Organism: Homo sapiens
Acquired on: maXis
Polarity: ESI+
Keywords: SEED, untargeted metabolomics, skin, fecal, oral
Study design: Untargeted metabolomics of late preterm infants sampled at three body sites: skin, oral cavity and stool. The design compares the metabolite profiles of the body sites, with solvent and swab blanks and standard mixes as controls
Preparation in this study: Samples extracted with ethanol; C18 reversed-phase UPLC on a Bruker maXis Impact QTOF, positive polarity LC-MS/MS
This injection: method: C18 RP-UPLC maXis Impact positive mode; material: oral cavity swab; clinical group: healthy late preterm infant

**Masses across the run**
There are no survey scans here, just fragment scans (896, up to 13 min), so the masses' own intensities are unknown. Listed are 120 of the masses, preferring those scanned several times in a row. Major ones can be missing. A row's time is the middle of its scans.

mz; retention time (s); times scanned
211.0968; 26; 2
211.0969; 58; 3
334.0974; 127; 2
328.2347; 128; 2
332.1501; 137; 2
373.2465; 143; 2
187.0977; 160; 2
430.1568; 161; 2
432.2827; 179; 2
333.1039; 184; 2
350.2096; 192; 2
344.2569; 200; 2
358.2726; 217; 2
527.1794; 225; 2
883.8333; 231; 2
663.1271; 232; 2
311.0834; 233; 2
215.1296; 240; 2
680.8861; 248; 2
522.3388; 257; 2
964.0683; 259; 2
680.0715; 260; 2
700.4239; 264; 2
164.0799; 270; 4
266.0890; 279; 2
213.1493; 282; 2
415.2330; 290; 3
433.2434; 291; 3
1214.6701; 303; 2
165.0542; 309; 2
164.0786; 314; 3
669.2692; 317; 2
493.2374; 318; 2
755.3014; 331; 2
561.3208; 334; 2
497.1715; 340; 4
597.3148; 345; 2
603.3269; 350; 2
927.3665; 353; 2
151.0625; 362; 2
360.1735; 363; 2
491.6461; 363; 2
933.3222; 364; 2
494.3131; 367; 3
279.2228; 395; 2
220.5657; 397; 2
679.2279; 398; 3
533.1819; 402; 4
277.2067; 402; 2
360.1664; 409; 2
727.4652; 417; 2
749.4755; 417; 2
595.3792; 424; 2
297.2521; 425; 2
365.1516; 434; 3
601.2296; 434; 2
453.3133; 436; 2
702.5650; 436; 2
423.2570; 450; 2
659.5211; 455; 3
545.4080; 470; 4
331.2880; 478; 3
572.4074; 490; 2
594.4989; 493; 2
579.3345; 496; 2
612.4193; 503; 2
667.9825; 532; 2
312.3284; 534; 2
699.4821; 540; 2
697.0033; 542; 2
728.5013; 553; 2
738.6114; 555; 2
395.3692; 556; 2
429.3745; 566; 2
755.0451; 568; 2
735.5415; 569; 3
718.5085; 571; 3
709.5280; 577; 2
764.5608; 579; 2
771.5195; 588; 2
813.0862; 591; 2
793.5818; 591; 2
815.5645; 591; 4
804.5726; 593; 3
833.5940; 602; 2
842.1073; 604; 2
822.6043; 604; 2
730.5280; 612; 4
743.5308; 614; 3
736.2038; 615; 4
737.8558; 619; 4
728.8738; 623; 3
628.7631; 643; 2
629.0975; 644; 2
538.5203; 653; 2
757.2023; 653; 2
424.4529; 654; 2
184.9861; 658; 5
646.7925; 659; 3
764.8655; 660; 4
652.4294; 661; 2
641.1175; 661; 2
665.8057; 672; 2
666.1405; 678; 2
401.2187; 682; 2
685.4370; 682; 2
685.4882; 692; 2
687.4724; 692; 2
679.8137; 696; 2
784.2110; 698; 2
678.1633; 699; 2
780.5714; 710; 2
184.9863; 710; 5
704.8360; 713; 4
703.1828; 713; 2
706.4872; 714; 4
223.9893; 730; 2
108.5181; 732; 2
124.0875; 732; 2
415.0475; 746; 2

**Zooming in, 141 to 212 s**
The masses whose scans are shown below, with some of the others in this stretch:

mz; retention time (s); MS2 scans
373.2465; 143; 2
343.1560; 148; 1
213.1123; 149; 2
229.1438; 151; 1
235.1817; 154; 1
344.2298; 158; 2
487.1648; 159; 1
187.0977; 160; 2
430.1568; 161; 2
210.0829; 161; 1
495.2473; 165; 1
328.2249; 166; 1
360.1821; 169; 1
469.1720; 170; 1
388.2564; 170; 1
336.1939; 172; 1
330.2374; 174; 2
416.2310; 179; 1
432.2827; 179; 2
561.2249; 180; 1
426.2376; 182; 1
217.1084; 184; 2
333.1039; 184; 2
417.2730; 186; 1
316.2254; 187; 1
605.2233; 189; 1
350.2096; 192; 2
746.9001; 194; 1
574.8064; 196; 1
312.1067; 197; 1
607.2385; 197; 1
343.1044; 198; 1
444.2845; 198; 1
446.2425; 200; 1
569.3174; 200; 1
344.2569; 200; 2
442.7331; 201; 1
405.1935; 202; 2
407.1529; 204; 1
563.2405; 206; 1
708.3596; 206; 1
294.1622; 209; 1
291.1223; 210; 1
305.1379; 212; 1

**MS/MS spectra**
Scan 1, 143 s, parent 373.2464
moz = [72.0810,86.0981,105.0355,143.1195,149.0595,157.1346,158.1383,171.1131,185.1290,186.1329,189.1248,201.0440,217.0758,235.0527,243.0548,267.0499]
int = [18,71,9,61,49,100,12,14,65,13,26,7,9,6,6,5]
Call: Low-mass fragments fit 86.0981 C5H12N+, 72.0810 C4H10N+. Possible markers: 86.0981 (leucine or isoleucine immonium). Tentative formulas, best first: C22H33N2O3+ 0.14.

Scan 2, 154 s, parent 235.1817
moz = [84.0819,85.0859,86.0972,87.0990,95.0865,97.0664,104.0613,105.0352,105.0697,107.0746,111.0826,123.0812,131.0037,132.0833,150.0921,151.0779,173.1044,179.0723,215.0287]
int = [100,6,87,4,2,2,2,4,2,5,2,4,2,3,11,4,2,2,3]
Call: Likely formula C14H22N2O ([M+H]+, ion C14H23N2O+). This scan alone may not settle the call.
Assigned peaks:
- 150.0921 C9H12NO+ (C5H11N lost)
- 105.0352 C7H5O+ (C7H18N2 lost)
- 86.0972 C5H12N+ (C9H11NO lost)
- 84.0819 C5H10N+ (C9H13NO lost)

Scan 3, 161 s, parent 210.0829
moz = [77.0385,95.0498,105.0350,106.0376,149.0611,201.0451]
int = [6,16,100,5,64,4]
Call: Likely formula C11H12O4 ([M+H]+, ion C11H13O4+). The selected precursor is its M+1 isotope peak.

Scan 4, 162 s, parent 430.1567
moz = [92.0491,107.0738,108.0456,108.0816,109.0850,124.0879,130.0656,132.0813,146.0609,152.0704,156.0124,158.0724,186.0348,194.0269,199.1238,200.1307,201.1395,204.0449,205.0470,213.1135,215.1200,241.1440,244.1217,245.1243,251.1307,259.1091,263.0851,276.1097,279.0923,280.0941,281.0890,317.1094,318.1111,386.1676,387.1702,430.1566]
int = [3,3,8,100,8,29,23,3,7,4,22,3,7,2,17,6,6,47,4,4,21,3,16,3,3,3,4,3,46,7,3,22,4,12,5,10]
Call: Neutral losses: CO2 to 386.1676. Tentative formulas, best first: C24H26NNaO3P+ 0.33.

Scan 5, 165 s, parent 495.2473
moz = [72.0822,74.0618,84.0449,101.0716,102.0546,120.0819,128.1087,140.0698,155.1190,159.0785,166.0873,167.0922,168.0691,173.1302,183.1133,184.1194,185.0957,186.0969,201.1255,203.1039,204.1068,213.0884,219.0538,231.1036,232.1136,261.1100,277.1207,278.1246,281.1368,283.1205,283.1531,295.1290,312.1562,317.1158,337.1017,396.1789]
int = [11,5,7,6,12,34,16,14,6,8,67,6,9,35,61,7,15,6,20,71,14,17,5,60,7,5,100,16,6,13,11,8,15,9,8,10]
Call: Likely formula C23H34N4O8 ([M+H]+, ion C23H35N4O8+).
Candidates for C23H34N4O8 [M+H]+, with the chance of each:
- CC(C)C(N)C(=O)NC(C(=O)NC(CCC(=O)O)C(=O)NC(Cc1ccccc1)C(=O)O)C(C)O (in silico): 0.19
- something else: 0.81
Assigned peaks:
- 396.1789 C18H26N3O7+ (C5H9NO lost)
- 337.1017 C15H17N2O7+ (C8H18N2O lost)
- 312.1562 C14H22N3O5+ (C9H13NO3 lost)
- 283.1205 C14H19O6+
- 277.1207 C14H17N2O4+
- 232.1136 C17H14N+
- 231.1036 C14H15O3+
- 213.0884 C9H13N2O4+
- 203.1039 C8H15N2O4+
- 201.1255 C9H17N2O3+
- 185.0957 C13H13O+
- 183.1133 C9H15N2O2+
- 173.1302 C8H17N2O2+
- 166.0873 C9H12NO2+
- 159.0785 C6H11N2O3+
- 155.1190 C8H15N2O+
- 128.1087 C7H14NO+
- 120.0819 C8H10N+
- 102.0546 C4H8NO2+
- 101.0716 C4H9N2O+
- 84.0449 C4H6NO+
- 74.0618 C3H8NO+
- 72.0822 C4H10N+

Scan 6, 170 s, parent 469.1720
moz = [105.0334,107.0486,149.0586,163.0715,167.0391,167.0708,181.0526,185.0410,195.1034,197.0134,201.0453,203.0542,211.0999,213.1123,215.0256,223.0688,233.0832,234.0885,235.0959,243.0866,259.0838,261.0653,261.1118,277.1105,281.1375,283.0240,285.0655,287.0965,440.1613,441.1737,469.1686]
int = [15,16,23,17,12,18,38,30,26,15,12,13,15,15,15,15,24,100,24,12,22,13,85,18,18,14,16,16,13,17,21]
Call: Likely formula C20H30O11 ([M+Na]+, ion C20H30NaO11+). This scan alone may not settle the call.
Candidates for C20H30O11 [M+Na]+, with the chance of each:
- COc1cc(C=CCO)cc(OC)c1OC(CO)COC1OC(CO)C(O)C(O)C1O: 0.29
- something else: 0.71
Assigned peaks:
- 469.1686 C20H30NaO11+ (precursor)
- 441.1737 C19H30NaO10+ (CO lost)
- 287.0965 C9H19O10+ (C11H11NaO lost)
- 277.1105 C15H17O5+
- 259.0838 C11H15O7+
- 233.0832 C13H13O4+
- 195.1034 C11H15O3+
- 167.0708 C9H11O3+
- 105.0334 C7H5O+

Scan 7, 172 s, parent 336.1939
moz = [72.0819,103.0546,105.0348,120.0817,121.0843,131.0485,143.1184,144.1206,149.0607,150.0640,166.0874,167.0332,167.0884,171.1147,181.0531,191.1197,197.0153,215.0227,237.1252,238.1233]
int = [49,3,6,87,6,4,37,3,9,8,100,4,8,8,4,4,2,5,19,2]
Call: [M+H]+ of C17H25N3O4; a weak lead is Ala-Val-Phe, CC(N)C(=O)NC(C(=O)NC(Cc1ccccc1)C(=O)O)C(C)C or something close to it. Likely class: Polypeptides. This scan alone may not settle the call.
Candidates for C17H25N3O4 [M+H]+, with the chance of each:
- Ala-Val-Phe, CC(N)C(=O)NC(C(=O)NC(Cc1ccccc1)C(=O)O)C(C)C: 0.20
- Val-Ala-Phe, CC(NC(=O)C(N)C(C)C)C(=O)NC(Cc1ccccc1)C(=O)O: 0.06
- something else: 0.74
Assigned peaks:
- 237.1252 C12H17N2O3+ (C5H9NO lost)
- 191.1197 C11H15N2O+ (C6H11NO3 lost)
- 171.1147 C8H15N2O2+ (C9H11NO2 lost)
- 166.0874 C9H12NO2+ (C8H14N2O2 lost)
- 149.0607 C9H9O2+ (C8H17N3O2 lost)
- 143.1184 C7H15N2O+ (C10H11NO3 lost)
- 120.0817 C8H10N+
- 105.0348 C7H5O+
- 72.0819 C4H10N+

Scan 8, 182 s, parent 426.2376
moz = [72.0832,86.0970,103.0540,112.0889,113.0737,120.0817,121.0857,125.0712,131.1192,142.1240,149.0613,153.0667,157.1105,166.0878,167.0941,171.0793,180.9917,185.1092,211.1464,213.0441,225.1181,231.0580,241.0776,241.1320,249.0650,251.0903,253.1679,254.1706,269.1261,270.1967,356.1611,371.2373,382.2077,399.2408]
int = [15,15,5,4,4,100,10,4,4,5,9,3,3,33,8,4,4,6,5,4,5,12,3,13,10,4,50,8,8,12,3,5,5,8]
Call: Tentative composition C24H32N3O4+.
Assigned peaks:
- 371.2373 C22H31N2O3+ (C2HNO lost)
- 270.1967 C17H24N3+ (C7H8O4 lost)
- 269.1261 C16H17N2O2+ (C8H15NO2 lost)
- 185.1092 C12H13N2+
- 166.0878 C9H12NO2+
- 149.0613 C9H9O2+
- 142.1240 C8H16NO+
- 131.1192 C6H15N2O+
- 125.0712 C6H9N2O+
- 120.0817 C8H10N+
- 103.0540 C8H7+
- 86.0970 C5H12N+

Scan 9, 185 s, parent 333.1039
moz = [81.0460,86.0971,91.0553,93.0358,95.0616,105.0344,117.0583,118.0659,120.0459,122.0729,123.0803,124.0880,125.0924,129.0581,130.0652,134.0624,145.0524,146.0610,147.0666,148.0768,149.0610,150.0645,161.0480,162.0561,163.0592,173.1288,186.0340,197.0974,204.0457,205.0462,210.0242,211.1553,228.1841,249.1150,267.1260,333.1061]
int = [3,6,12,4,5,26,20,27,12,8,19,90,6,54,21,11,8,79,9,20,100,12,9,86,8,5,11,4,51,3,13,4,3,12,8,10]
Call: Low-mass fragments fit 95.0616 C5H7N2+, 86.0971 C5H12N+. Tentative formulas, best first: C11H17N4O8+ 0.18.

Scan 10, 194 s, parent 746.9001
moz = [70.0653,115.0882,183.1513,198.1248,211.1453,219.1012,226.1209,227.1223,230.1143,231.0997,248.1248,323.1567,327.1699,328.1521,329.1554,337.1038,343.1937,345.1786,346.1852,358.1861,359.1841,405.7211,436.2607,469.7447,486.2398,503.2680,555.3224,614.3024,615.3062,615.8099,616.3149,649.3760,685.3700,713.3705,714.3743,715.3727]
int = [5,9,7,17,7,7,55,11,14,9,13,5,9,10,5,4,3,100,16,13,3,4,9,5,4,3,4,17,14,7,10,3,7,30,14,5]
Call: Low-mass fragments fit 115.0882 C5H11N2O+, 70.0653 C4H8N+.

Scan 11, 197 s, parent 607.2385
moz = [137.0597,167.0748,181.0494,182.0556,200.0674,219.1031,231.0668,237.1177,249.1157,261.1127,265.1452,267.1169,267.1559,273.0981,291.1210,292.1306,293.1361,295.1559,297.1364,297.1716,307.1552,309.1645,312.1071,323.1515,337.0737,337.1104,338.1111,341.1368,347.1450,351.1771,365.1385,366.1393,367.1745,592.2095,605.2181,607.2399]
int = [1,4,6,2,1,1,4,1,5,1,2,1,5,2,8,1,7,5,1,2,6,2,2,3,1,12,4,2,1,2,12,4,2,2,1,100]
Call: Likely formula C28H40O13 ([M+Na]+, ion C28H40NaO13+). Another ion of the same compound would help confirm this.
Assigned peaks:
- 607.2399 C28H40NaO13+ (precursor)
- 365.1385 C20H22NaO5+
- 351.1771 C17H28NaO6+
- 347.1450 C17H24NaO6+
- 297.1364 C15H21O6+
- 267.1559 C13H24NaO4+
- 265.1452 C15H21O4+
- 249.1157 C14H17O4+
- 231.0668 C13H11O4+
- 219.1031 C13H15O3+

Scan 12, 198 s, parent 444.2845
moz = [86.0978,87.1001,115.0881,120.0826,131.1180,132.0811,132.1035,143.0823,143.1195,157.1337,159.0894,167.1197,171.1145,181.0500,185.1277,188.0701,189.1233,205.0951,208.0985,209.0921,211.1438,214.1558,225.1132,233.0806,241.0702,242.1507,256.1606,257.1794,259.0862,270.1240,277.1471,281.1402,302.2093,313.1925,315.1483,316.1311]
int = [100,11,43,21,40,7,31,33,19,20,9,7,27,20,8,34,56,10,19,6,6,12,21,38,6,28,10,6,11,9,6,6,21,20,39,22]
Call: Tentative composition C19H42NO10+. This scan alone may not settle the call.
Assigned peaks:
- 241.0702 C11H13O6+
- 233.0806 C13H13O4+
- 225.1132 C12H17O4+
- 208.0985 C11H14NO3+
- 188.0701 C11H10NO2+
- 181.0500 C9H9O4+

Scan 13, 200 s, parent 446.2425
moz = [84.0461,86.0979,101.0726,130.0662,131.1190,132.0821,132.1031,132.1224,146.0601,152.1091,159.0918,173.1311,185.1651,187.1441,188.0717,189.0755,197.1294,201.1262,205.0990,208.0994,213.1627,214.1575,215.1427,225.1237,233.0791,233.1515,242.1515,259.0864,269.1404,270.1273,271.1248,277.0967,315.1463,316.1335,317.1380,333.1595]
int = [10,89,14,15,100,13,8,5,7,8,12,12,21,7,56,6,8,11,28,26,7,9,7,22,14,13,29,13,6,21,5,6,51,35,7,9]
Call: Low-mass fragments fit 152.1091 C9H14NO+, 101.0726 C4H9N2O+, 86.0979 C5H12N+, 84.0461 C4H6NO+. Possible markers: 86.0979 (leucine or isoleucine immonium). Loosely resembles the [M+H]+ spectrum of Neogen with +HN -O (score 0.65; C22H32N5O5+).

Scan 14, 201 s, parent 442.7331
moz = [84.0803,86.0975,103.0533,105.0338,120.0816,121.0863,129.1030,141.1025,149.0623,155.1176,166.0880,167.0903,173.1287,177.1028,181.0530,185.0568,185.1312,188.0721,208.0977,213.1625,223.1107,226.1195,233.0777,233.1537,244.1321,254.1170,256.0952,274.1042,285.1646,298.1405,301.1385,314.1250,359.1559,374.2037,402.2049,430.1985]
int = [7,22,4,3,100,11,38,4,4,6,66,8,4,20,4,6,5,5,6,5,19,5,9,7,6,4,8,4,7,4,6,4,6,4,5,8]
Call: Low-mass fragments fit 86.0975 C5H12N+, 84.0803 C5H10N+. Possible markers: 86.0975 (leucine or isoleucine immonium).

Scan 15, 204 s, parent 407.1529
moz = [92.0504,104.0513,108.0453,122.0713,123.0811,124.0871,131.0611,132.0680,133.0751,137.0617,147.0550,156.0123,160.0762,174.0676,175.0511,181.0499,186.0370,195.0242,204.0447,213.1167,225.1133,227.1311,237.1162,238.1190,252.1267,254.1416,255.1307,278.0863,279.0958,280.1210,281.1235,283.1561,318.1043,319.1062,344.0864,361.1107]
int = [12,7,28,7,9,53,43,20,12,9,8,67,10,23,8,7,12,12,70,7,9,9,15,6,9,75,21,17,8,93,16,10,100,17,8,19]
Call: Neutral losses: C2H6O to 361.1107. Tentative formulas, best first: C22H23N4O2S+ 0.08.

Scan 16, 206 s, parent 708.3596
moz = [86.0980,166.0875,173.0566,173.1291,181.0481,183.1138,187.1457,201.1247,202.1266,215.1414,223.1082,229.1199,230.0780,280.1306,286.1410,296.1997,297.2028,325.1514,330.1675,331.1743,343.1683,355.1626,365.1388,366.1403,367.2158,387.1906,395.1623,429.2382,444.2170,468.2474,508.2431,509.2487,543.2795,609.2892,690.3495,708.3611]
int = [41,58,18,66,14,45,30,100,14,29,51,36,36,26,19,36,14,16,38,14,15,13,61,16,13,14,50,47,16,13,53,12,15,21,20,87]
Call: Neutral losses: H2O to 690.3495. Low-mass fragments fit 86.0980 C5H12N+. Possible markers: 86.0980 (leucine or isoleucine immonium).

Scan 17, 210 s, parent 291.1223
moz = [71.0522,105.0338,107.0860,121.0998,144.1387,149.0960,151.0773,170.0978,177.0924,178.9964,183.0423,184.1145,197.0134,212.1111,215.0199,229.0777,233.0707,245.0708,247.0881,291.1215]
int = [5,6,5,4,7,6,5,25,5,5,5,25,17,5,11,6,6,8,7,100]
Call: Tentative composition C14H20NaO5+. Another ion of the same compound would help confirm this.

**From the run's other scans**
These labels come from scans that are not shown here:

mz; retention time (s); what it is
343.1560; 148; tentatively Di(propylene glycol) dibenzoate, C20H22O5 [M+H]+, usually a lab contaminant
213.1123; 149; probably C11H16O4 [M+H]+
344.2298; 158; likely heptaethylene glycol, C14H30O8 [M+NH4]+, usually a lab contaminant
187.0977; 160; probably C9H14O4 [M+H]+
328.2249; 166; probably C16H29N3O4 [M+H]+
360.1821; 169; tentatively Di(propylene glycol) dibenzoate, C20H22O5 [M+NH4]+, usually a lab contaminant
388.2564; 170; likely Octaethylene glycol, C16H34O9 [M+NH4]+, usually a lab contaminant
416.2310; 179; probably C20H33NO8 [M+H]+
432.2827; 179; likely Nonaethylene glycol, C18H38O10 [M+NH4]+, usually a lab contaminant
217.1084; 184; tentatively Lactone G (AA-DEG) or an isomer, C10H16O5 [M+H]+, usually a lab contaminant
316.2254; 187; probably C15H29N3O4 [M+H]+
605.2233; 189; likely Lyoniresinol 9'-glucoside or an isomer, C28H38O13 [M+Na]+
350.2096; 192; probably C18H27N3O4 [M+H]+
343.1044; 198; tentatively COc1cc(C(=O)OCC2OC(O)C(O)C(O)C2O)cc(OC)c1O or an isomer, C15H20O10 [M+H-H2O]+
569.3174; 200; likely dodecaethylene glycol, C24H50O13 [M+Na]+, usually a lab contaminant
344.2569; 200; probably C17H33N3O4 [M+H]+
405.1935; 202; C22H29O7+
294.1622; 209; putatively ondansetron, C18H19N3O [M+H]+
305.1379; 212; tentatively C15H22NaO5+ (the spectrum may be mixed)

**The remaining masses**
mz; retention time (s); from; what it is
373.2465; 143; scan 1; not assigned
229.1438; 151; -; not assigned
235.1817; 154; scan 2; probably C14H22N2O [M+H]+
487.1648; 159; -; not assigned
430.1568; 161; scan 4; not assigned
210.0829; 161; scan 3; perhaps an isotope peak of C11H13O4+
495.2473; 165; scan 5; probably C23H34N4O8 [M+H]+
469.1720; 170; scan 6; probably C20H30O11 [M+Na]+
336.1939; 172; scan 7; tentatively Ala-Val-Phe or an isomer, C17H25N3O4 [M+H]+
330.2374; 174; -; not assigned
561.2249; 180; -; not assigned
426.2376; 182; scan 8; tentatively C24H32N3O4+
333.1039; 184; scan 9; not assigned
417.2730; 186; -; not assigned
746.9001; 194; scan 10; not assigned
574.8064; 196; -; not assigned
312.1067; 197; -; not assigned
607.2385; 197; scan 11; probably C28H40O13 [M+Na]+
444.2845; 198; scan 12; tentatively C19H42NO10+
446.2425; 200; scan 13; not assigned
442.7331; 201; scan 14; not assigned
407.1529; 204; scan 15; not assigned
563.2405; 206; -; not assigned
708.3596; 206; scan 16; not assigned
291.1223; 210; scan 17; tentatively C14H20NaO5+